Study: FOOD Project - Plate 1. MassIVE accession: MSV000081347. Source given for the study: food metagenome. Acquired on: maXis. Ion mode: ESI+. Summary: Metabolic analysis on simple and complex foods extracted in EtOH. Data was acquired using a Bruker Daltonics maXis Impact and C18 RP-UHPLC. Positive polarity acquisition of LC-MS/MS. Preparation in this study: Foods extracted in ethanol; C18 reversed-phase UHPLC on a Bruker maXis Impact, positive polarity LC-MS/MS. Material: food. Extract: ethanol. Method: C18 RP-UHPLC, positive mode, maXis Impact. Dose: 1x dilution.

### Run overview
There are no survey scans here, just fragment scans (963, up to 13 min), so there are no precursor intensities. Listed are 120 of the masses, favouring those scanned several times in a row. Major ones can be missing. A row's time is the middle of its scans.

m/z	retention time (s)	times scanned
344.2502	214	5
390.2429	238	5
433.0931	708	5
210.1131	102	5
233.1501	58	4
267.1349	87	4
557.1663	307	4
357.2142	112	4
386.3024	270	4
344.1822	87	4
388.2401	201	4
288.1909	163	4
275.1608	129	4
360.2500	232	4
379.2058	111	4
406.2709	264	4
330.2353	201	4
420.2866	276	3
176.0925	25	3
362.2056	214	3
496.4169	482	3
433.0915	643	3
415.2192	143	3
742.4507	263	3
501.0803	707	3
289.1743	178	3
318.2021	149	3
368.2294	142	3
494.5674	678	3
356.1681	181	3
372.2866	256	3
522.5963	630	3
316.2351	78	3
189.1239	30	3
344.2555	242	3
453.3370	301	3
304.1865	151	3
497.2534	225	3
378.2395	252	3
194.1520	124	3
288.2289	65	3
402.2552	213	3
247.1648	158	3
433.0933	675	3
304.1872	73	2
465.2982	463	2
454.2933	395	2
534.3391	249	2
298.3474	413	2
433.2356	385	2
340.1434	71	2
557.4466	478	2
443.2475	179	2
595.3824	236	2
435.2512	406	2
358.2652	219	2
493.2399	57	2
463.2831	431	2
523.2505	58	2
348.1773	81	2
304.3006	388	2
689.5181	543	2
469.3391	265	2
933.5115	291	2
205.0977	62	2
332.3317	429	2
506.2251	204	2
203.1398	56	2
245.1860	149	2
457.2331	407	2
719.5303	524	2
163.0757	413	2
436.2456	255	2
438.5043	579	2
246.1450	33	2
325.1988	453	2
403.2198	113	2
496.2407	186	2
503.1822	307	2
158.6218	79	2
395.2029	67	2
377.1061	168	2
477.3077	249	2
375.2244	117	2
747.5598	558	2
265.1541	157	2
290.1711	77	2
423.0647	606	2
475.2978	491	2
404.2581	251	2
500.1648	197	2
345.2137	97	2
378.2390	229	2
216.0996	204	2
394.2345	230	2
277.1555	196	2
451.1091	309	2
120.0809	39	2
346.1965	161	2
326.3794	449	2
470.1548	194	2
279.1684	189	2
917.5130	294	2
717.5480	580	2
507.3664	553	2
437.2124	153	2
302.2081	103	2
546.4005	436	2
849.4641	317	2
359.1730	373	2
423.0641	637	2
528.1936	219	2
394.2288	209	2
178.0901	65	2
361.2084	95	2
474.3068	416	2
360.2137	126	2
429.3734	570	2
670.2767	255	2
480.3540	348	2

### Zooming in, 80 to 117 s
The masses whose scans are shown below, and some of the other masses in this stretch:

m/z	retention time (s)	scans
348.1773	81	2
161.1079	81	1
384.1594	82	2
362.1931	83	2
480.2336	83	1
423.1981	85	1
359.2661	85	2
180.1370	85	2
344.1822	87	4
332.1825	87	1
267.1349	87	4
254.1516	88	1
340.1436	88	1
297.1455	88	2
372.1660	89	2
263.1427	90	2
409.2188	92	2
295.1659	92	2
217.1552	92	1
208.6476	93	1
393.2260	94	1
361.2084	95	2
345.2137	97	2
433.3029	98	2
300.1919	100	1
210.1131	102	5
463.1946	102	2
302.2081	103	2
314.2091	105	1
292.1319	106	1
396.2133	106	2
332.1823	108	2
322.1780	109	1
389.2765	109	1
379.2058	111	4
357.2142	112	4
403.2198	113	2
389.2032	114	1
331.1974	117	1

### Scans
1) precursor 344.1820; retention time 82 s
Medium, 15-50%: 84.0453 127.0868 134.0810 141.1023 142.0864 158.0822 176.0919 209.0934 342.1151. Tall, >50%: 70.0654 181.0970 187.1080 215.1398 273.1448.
Ion C15H26N3O6+, likely [M+H]+ of C15H25N3O6; structure open. Estimated probability 0.97.
Peak formulas, by exact mass:
- m/z 273.1448 C12H21N2O5+ (loss of C3H5NO)
- m/z 215.1398 C10H19N2O3+
- m/z 209.0934 C10H13N2O3+
- m/z 187.1080 C8H15N2O3+
- m/z 181.0970 C9H13N2O2+
- m/z 176.0919 C7H14NO4+
- m/z 158.0822 C7H12NO3+
- m/z 142.0864 C7H12NO2+
- m/z 141.1023 C7H13N2O+
- m/z 134.0810 C5H12NO3+
- m/z 127.0868 C6H11N2O+
- m/z 84.0453 C4H6NO+
- m/z 70.0654 C4H8N+
Possible structures for C15H25N3O6 [M+H]+ (probability):
- Glu-Pro-Val, CC(C)C(NC(=O)C1CCCN1C(=O)C(N)CCC(=O)O)C(=O)O, p=15%
- none of these, p=85%

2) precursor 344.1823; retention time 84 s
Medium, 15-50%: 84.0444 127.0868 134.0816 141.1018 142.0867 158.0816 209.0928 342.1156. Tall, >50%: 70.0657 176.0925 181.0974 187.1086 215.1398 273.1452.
Ion C15H26N3O6+, likely [M+H]+ of C15H25N3O6; structure open. Estimated probability 0.98.
Peak formulas, by exact mass:
- m/z 273.1452 C12H21N2O5+ (loss of C3H5NO)
- m/z 215.1398 C10H19N2O3+
- m/z 209.0928 C10H13N2O3+
- m/z 187.1086 C8H15N2O3+
- m/z 181.0974 C9H13N2O2+
- m/z 176.0925 C7H14NO4+
- m/z 158.0816 C7H12NO3+
- m/z 142.0867 C7H12NO2+
- m/z 141.1018 C7H13N2O+
- m/z 134.0816 C5H12NO3+
- m/z 127.0868 C6H11N2O+
- m/z 84.0444 C4H6NO+
- m/z 70.0657 C4H8N+
Possible structures for C15H25N3O6 [M+H]+ (probability):
- Glu-Pro-Val, CC(C)C(NC(=O)C1CCCN1C(=O)C(N)CCC(=O)O)C(=O)O, p=15%
- none of these, p=85%

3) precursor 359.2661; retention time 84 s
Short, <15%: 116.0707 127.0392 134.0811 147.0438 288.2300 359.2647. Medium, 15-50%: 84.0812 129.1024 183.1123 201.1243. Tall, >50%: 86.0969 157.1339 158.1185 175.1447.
Ion C17H35N4O4+, likely [M+H]+ of C17H34N4O4; structure open. Estimated probability 0.99.
Peak formulas, by exact mass:
- m/z 359.2647 C17H35N4O4+ precursor
- m/z 201.1243 C9H17N2O3+
- m/z 183.1123 C9H15N2O2+
- m/z 175.1447 C8H19N2O2+
- m/z 158.1185 C8H16NO2+
- m/z 157.1339 C8H17N2O+
- m/z 147.0438 C9H7O2+
- m/z 134.0811 C5H12NO3+
- m/z 127.0392 C6H7O3+
- m/z 116.0707 C5H10NO2+
- m/z 86.0969 C5H12N+
- m/z 84.0812 C5H10N+

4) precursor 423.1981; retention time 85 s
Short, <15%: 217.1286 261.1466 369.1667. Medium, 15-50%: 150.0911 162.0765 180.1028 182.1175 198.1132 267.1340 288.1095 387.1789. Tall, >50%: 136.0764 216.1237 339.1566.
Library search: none. No formula scored well. Neutral losses: 3 H2O to 369.1667. By mass alone: 136.0764 C8H10NO+.

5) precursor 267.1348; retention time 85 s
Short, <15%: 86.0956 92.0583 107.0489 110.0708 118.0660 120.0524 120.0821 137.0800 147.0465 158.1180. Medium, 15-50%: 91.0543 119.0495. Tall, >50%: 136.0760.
Ion C13H19N2O4+, likely [M+H]+ of C13H18N2O4; structure open. Estimated probability 0.98. Likely class: Carboxylic acids and derivatives.
Peak formulas, by exact mass:
- m/z 136.0760 C8H10NO+
- m/z 119.0495 C8H7O+
- m/z 91.0543 C7H7+
Possible structures for C13H18N2O4 [M+H]+ (probability):
- CCOC(=O)CNC(=O)C(N)Cc1ccc(O)cc1, p=17%
- none of these, p=83%

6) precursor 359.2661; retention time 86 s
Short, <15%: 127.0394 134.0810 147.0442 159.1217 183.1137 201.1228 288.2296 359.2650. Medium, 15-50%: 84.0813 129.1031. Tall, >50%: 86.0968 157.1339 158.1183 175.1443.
Ion C17H35N4O4+, likely [M+H]+ of C17H34N4O4; structure open. Estimated probability 0.99. Likely class: Polypeptides.
Peak formulas, by exact mass:
- m/z 359.2650 C17H35N4O4+ precursor
- m/z 288.2296 C14H30N3O3+ (loss of C3H5NO)
- m/z 201.1228 C9H17N2O3+
- m/z 183.1137 C9H15N2O2+
- m/z 175.1443 C8H19N2O2+
- m/z 158.1183 C8H16NO2+
- m/z 157.1339 C8H17N2O+
- m/z 147.0442 C9H7O2+
- m/z 134.0810 C5H12NO3+
- m/z 127.0394 C6H7O3+
- m/z 86.0968 C5H12N+
- m/z 84.0813 C5H10N+

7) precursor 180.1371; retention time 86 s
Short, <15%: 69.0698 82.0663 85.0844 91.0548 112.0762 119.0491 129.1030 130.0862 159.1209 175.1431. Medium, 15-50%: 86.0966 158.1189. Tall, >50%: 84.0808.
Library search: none. No formula scored well. By mass alone: 86.0966 C5H12N+, 84.0808 C5H10N+.

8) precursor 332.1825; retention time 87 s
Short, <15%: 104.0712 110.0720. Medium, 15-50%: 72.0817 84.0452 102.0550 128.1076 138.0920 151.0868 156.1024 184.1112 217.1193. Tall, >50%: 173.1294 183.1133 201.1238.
Ion C14H26N3O6+, likely [M+H]+ of C14H25N3O6; structure open. Estimated probability 0.78.
Peak formulas, by exact mass:
- m/z 217.1193 C9H17N2O4+
- m/z 201.1238 C9H17N2O3+
- m/z 183.1133 C9H15N2O2+
- m/z 173.1294 C8H17N2O2+
- m/z 156.1024 C8H14NO2+
- m/z 151.0868 C8H11N2O+
- m/z 138.0920 C8H12NO+
- m/z 128.1076 C7H14NO+
- m/z 110.0720 C5H8N3+
- m/z 104.0712 C4H10NO2+
- m/z 102.0550 C4H8NO2+
- m/z 84.0452 C4H6NO+
- m/z 72.0817 C4H10N+

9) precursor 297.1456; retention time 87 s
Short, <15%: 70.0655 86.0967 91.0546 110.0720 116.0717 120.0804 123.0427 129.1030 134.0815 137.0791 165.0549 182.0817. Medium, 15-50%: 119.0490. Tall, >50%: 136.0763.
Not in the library, but it fragments like H-Tyr-Ile-OH (CCC(C)C(NC(=O)C(N)Cc1ccc(O)cc1)C(=O)O) offset by +1.9793 = +O -CH2. Ion C14H21N2O5+, neutral C14H20N2O5. The formula is firmer than the structure.
Peak formulas, by exact mass:
- m/z 136.0763 C8H10NO+
- m/z 134.0815 C5H12NO3+
- m/z 119.0490 C8H7O+
- m/z 91.0546 C7H7+
- m/z 86.0967 C5H12N+

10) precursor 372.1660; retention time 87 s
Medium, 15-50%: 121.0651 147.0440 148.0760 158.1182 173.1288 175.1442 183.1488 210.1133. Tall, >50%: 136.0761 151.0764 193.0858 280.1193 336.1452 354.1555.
Ion C17H26NO8+, likely [M+H]+ of C17H25NO8; structure open. Estimated probability 0.99. Likely class: Carboxylic acids and derivatives.
Peak formulas, by exact mass:
- m/z 354.1555 C17H24NO7+ (loss of H2O)
- m/z 336.1452 C17H22NO6+ (loss of 2 H2O)
- m/z 280.1193 C14H18NO5+ (loss of C3H8O3)
- m/z 210.1133 C11H16NO3+
- m/z 193.0858 C11H13O3+
- m/z 158.1182 C8H16NO2+
- m/z 151.0764 C9H11O2+
- m/z 148.0760 C9H10NO+
- m/z 147.0440 C9H7O2+
- m/z 136.0761 C8H10NO+
- m/z 121.0651 C8H9O+

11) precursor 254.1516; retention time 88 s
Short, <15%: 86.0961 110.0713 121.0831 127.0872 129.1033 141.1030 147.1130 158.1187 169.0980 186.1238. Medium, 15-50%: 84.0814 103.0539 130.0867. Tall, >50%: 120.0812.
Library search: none. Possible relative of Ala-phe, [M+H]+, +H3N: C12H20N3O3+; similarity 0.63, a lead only. Formula candidates: C10H25NO4P+, score 0.22. By mass alone: 147.1130 C6H15N2O2+, 141.1030 C7H13N2O+, 130.0867 C6H12NO2+, 127.0872 C6H11N2O+, 110.0713 C5H8N3+, 103.0539 C8H7+, 86.0961 C5H12N+, 84.0814 C5H10N+.

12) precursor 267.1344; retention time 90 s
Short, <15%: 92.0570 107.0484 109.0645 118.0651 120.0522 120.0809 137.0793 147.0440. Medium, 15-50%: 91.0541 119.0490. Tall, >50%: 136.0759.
Ion C13H19N2O4+, likely [M+H]+ of C13H18N2O4; structure open. Estimated probability 0.98. Likely class: Carboxylic acids and derivatives.
Peak formulas, by exact mass:
- m/z 136.0759 C8H10NO+
- m/z 119.0490 C8H7O+
- m/z 91.0541 C7H7+
Possible structures for C13H18N2O4 [M+H]+ (probability):
- CCOC(=O)CNC(=O)C(N)Cc1ccc(O)cc1, p=17%
- none of these, p=83%

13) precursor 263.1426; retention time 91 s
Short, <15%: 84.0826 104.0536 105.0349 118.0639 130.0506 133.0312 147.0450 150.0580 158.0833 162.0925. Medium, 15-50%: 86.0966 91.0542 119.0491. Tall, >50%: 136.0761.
Ion C11H23N2O3S+, likely [M+H]+ of C11H22N2O3S; structure open. Estimated probability 0.76.
Peak formulas, by exact mass:
- m/z 162.0925 C10H12NO+
- m/z 150.0580 C5H12NO2S+
- m/z 136.0761 C8H10NO+
- m/z 133.0312 C5H9O2S+
- m/z 130.0506 C5H8NO3+
- m/z 119.0491 C8H7O+
- m/z 104.0536 C4H10NS+
- m/z 91.0542 C7H7+
- m/z 86.0966 C5H12N+

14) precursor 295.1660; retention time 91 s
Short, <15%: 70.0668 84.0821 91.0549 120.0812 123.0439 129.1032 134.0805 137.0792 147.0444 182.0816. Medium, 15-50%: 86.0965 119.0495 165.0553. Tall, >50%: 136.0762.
Tentatively H-Leu-Tyr-OH, CC(C)CC(N)C(=O)NC(Cc1ccc(O)cc1)C(=O)O or a related isomer (C15H22N2O4, [M+H]+). Estimated probability 0.56. Likely class: Carboxylic acids and derivatives.
Peak formulas, by exact mass:
- m/z 182.0816 C9H12NO3+
- m/z 165.0553 C9H9O3+
- m/z 147.0444 C9H7O2+
- m/z 136.0762 C8H10NO+
- m/z 123.0439 C7H7O2+
- m/z 119.0495 C8H7O+
- m/z 91.0549 C7H7+
- m/z 86.0965 C5H12N+

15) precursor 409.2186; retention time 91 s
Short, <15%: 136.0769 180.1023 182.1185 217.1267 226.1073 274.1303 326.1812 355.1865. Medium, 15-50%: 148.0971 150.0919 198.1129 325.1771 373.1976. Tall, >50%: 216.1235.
Ion C17H33N2O9+, likely [M+H]+ of C17H32N2O9; structure open. Estimated probability 0.86.
Peak formulas, by exact mass:
- m/z 373.1976 C17H29N2O7+ (loss of 2 H2O)
- m/z 355.1865 C17H27N2O6+ (loss of 3 H2O)
- m/z 325.1771 C16H25N2O5+
- m/z 274.1303 C12H20NO6+
- m/z 216.1235 C10H18NO4+
- m/z 198.1129 C10H16NO3+
- m/z 182.1185 C10H16NO2+
- m/z 180.1023 C10H14NO2+
- m/z 150.0919 C9H12NO+
- m/z 148.0971 C6H14NO3+
- m/z 136.0769 C8H10NO+

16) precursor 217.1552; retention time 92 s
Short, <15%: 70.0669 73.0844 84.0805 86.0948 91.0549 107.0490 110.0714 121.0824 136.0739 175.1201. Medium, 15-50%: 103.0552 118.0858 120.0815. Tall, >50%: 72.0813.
Ion C10H21N2O3+, likely [M+H]+ of C10H20N2O3; structure open. Estimated probability 0.95. Likely class: Carboxylic acids and derivatives.
Peak formulas, by exact mass:
- m/z 118.0858 C5H12NO2+ (loss of C5H9NO)
- m/z 103.0552 C8H7+
- m/z 84.0805 C5H10N+
- m/z 72.0813 C4H10N+

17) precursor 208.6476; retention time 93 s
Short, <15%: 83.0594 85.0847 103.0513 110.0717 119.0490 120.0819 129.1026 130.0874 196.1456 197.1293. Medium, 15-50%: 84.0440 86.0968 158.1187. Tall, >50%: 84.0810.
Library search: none. No formula scored well.

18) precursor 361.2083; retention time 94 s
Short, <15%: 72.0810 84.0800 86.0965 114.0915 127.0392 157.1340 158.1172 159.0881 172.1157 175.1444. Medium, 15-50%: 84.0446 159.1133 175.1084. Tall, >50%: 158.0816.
Tentative composition C15H29N4O6+. Another ion of the same compound would help confirm this. Estimated probability 0.72.
Peak formulas, by exact mass:
- m/z 175.1444 C8H19N2O2+
- m/z 175.1084 C7H15N2O3+
- m/z 159.1133 C7H15N2O2+
- m/z 159.0881 C5H11N4O2+
- m/z 158.1172 C8H16NO2+
- m/z 158.0816 C7H12NO3+
- m/z 157.1340 C8H17N2O+
- m/z 127.0392 C6H7O3+
- m/z 114.0915 C6H12NO+
- m/z 86.0965 C5H12N+
- m/z 84.0800 C5H10N+
- m/z 84.0446 C4H6NO+
- m/z 72.0810 C4H10N+

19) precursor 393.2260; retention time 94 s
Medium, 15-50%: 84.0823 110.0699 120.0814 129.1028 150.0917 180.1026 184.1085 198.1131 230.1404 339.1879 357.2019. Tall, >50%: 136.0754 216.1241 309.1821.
Ion C17H33N2O8+, likely [M+H]+ of C17H32N2O8; structure open. Estimated probability 0.92. Likely class: Carboxylic acids and derivatives.
Peak formulas, by exact mass:
- m/z 357.2019 C17H29N2O6+ (loss of 2 H2O)
- m/z 309.1821 C16H25N2O4+
- m/z 216.1241 C10H18NO4+
- m/z 198.1131 C10H16NO3+
- m/z 180.1026 C10H14NO2+
- m/z 150.0917 C9H12NO+
- m/z 136.0754 C8H10NO+

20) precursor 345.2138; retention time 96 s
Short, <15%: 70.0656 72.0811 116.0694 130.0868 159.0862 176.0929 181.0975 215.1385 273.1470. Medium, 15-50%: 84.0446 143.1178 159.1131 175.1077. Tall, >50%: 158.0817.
Tentative composition C15H29N4O5+. Estimated probability 0.65.
Peak formulas, by exact mass:
- m/z 273.1470 C15H19N3O2+•
- m/z 215.1385 C10H19N2O3+
- m/z 181.0975 C9H13N2O2+
- m/z 176.0929 C7H14NO4+
- m/z 175.1077 C7H15N2O3+
- m/z 159.1131 C7H15N2O2+
- m/z 158.0817 C7H12NO3+
- m/z 143.1178 C7H15N2O+
- m/z 130.0868 C6H12NO2+
- m/z 84.0446 C4H6NO+
- m/z 72.0811 C4H10N+
- m/z 70.0656 C4H8N+

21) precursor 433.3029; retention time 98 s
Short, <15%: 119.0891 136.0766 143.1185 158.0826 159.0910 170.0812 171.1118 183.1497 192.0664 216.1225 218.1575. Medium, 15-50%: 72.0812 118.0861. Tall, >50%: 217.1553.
The ion at 217.1553 would be the monomer if this is a proton-bound dimer. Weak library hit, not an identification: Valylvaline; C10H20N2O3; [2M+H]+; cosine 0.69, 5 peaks. Formula candidates: C20H41N4O6+, score 0.13. By mass alone: 118.0861 C5H12NO2+, 72.0812 C4H10N+.

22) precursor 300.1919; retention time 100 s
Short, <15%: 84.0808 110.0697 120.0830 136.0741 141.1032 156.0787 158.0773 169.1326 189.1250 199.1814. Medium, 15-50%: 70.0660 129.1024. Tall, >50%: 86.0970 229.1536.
Ion C14H26N3O4+, likely [M+H]+ of C14H25N3O4; structure open. Estimated probability 0.75.
Peak formulas, by exact mass:
- m/z 199.1814 C11H23N2O+
- m/z 141.1032 C7H13N2O+
- m/z 86.0970 C5H12N+
- m/z 84.0808 C5H10N+
- m/z 70.0660 C4H8N+

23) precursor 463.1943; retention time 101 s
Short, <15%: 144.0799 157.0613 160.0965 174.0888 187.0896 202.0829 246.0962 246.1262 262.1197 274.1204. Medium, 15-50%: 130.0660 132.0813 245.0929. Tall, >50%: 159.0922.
Ion C20H27N6O7+, likely [M+H]+ of C20H26N6O7; structure open. Estimated probability 0.96. Likely class: Polypeptides.
Peak formulas, by exact mass:
- m/z 262.1197 C13H16N3O3+
- m/z 246.1262 C15H18O3+•
- m/z 245.0929 C13H13N2O3+
- m/z 202.0829 C7H12N3O4+
- m/z 159.0922 C10H11N2+
- m/z 157.0613 C6H9N2O3+
- m/z 132.0813 C9H10N+
- m/z 130.0660 C9H8N+
Possible structures for C20H26N6O7 [M+H]+ (probability):
- NC(=O)CC(N)C(=O)NC(CO)C(=O)NC(Cc1c[nH]c2ccccc12)C(=O)NCC(=O)O (in silico), p=11%
- NC(=O)CC(NC(=O)C(N)CO)C(=O)NC(Cc1c[nH]c2ccccc12)C(=O)NCC(=O)O (in silico), p=4%
- none of these, p=85%

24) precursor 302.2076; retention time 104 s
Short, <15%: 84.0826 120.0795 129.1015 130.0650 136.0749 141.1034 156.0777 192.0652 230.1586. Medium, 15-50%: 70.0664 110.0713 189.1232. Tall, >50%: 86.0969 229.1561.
Ion C14H28N3O4+, likely [M+H]+ of C14H27N3O4; structure open. A better scan would help confirm this. Estimated probability 0.88.
Peak formulas, by exact mass:
- m/z 229.1561 C11H21N2O3+ (loss of C3H7NO)
- m/z 189.1232 C8H17N2O3+
- m/z 156.0777 C6H10N3O2+
- m/z 141.1034 C7H13N2O+
- m/z 130.0650 C9H8N+
- m/z 110.0713 C5H8N3+
- m/z 86.0969 C5H12N+

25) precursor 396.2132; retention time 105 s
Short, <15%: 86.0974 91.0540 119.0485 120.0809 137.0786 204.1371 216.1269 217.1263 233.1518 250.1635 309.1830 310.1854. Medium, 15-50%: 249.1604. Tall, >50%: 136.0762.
Tentatively Tyr-Leu-Thr, CC(C)CC(NC(=O)C(N)Cc1ccc(O)cc1)C(=O)NC(C(=O)O)C(C)O or a related isomer (C19H29N3O6, [M+H]+). Estimated probability 0.52.
Peak formulas, by exact mass:
- m/z 249.1604 C14H21N2O2+
- m/z 136.0762 C8H10NO+
- m/z 86.0974 C5H12N+

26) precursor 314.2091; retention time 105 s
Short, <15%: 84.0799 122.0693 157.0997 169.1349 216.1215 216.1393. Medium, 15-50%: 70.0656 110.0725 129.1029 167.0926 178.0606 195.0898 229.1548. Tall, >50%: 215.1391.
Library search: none. No formula scored well. By mass alone: 70.0656 C4H8N+.

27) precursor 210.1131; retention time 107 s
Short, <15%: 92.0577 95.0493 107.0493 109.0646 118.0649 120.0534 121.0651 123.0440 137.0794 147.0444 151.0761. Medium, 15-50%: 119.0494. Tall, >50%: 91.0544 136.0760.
Tentatively Tyrosine ethyl ester, CCOC(=O)C(N)Cc1ccc(O)cc1 (C11H15NO3, [M+H]+). Estimated probability 0.67. Likely class: Carboxylic acids and derivatives.
Peak formulas, by exact mass:
- m/z 151.0761 C9H11O2+ (loss of C2H5NO)
- m/z 136.0760 C8H10NO+ (loss of C3H6O2)
- m/z 123.0440 C7H7O2+ (loss of C4H9NO)
- m/z 119.0494 C8H7O+ (loss of C3H9NO2)
- m/z 118.0649 C8H8N+ (loss of C3H8O3)
- m/z 107.0493 C7H7O+
- m/z 95.0493 C6H7O+
- m/z 91.0544 C7H7+
Possible structures for C11H15NO3 [M+H]+ (probability):
- Tyrosine ethyl ester, CCOC(=O)C(N)Cc1ccc(O)cc1, p=67%
- none of these, p=33%

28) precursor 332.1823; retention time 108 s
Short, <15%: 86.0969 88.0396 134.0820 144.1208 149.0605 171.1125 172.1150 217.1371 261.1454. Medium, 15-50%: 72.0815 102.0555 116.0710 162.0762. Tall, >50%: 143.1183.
Ion C14H26N3O6+, likely [M+H]+ of C14H25N3O6; structure open. Estimated probability 0.99.
Peak formulas, by exact mass:
- m/z 261.1454 C11H21N2O5+ (loss of C3H5NO)
- m/z 171.1125 C8H15N2O2+
- m/z 162.0762 C6H12NO4+
- m/z 149.0605 C9H9O2+
- m/z 143.1183 C7H15N2O+
- m/z 134.0820 C5H12NO3+
- m/z 116.0710 C5H10NO2+
- m/z 102.0555 C4H8NO2+
- m/z 88.0396 C3H6NO2+
- m/z 86.0969 C5H12N+
- m/z 72.0815 C4H10N+

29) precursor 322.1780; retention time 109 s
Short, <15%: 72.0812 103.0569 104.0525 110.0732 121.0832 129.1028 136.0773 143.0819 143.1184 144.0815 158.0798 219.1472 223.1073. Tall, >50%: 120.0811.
[M+H]+ of C16H23N3O4; probably Val-Phe-Gly, CC(C)C(N)C(=O)NC(Cc1ccccc1)C(=O)NCC(=O)O or a near isomer. Estimated probability 0.70.
Peak formulas, by exact mass:
- m/z 223.1073 C11H15N2O3+ (loss of C5H9NO)
- m/z 144.0815 C10H10N+
- m/z 143.0819 C6H11N2O2+
- m/z 72.0812 C4H10N+

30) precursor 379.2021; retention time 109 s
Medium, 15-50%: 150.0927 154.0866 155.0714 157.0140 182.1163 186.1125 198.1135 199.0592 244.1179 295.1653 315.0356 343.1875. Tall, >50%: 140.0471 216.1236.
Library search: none. No formula scored well. By mass alone: 157.0140 C6H5O5+, 155.0714 C8H11O3+, 154.0866 C8H12NO2+.

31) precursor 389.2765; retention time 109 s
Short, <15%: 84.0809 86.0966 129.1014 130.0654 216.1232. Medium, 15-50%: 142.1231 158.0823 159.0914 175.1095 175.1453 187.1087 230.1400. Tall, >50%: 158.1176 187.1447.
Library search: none. No formula scored well. By mass alone: 159.0914 C10H11N2+, 158.0823 C7H12NO3+, 142.1231 C8H16NO+, 130.0654 C9H8N+, 86.0966 C5H12N+, 84.0809 C5H10N+.

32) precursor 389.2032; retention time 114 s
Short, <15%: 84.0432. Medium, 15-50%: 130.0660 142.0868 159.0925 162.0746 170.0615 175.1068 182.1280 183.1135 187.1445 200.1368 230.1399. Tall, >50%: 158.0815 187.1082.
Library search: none. No formula scored well. By mass alone: 159.0925 C10H11N2+, 158.0815 C7H12NO3+, 142.0868 C7H12NO2+, 130.0660 C9H8N+.

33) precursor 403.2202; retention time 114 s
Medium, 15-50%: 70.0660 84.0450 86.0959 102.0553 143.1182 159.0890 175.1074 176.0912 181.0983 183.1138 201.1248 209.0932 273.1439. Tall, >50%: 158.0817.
Tentative composition C17H31N4O7+. Estimated probability 0.51.
Peak formulas, by exact mass:
- m/z 273.1439 C12H21N2O5+
- m/z 209.0932 C10H13N2O3+
- m/z 201.1248 C9H17N2O3+
- m/z 183.1138 C9H15N2O2+
- m/z 181.0983 C9H13N2O2+
- m/z 175.1074 C7H15N2O3+
- m/z 158.0817 C7H12NO3+
- m/z 143.1182 C7H15N2O+
- m/z 102.0553 C4H8NO2+
- m/z 86.0959 C5H12N+
- m/z 84.0450 C4H6NO+
- m/z 70.0660 C4H8N+

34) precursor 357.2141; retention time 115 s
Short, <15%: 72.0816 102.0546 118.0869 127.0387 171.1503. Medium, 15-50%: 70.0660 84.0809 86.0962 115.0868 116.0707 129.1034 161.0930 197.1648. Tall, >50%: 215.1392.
Tentative composition C16H29N4O5+. Estimated probability 0.65.
Peak formulas, by exact mass:
- m/z 215.1392 C10H19N2O3+
- m/z 197.1648 C11H21N2O+
- m/z 171.1503 C9H19N2O+
- m/z 161.0930 C6H13N2O3+
- m/z 127.0387 C6H7O3+
- m/z 118.0869 C5H12NO2+
- m/z 116.0707 C5H10NO2+
- m/z 115.0868 C5H11N2O+
- m/z 102.0546 C4H8NO2+
- m/z 86.0962 C5H12N+
- m/z 84.0809 C5H10N+
- m/z 72.0816 C4H10N+
- m/z 70.0660 C4H8N+

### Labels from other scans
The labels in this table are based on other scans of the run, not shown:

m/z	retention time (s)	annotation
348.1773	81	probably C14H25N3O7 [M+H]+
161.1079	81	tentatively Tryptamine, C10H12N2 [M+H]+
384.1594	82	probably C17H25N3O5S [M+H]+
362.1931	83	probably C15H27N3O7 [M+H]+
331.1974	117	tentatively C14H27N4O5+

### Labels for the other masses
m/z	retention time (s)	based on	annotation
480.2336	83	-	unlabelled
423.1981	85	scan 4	unlabelled
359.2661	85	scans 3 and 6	probably C17H34N4O4 [M+H]+
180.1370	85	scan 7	unlabelled
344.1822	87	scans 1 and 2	probably C15H25N3O6 [M+H]+
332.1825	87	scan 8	probably C14H25N3O6 [M+H]+
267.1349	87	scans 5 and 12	probably C13H18N2O4 [M+H]+
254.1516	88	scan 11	unlabelled
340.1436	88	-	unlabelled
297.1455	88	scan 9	C14H21N2O5+
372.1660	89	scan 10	probably C17H25NO8 [M+H]+
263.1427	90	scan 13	probably C11H22N2O3S [M+H]+
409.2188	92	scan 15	probably C17H32N2O9 [M+H]+
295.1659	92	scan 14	tentatively H-Leu-Tyr-OH or an isomer, C15H22N2O4 [M+H]+
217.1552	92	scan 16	probably C10H20N2O3 [M+H]+
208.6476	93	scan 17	unlabelled
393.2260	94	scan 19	probably C17H32N2O8 [M+H]+
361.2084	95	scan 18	tentatively C15H29N4O6+
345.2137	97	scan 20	tentatively C15H29N4O5+
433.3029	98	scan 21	unlabelled
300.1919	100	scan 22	probably C14H25N3O4 [M+H]+
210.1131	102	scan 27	tentatively Tyrosine ethyl ester, C11H15NO3 [M+H]+
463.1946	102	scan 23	probably C20H26N6O7 [M+H]+
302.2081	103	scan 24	probably C14H27N3O4 [M+H]+
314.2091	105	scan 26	unlabelled
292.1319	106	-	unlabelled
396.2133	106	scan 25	tentatively Tyr-Leu-Thr or an isomer, C19H29N3O6 [M+H]+
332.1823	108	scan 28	probably C14H25N3O6 [M+H]+
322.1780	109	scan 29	likely Val-Phe-Gly or an isomer, C16H23N3O4 [M+H]+
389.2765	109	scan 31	unlabelled
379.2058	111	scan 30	unlabelled
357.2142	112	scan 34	tentatively C16H29N4O5+
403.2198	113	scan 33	tentatively C17H31N4O7+
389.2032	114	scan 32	unlabelled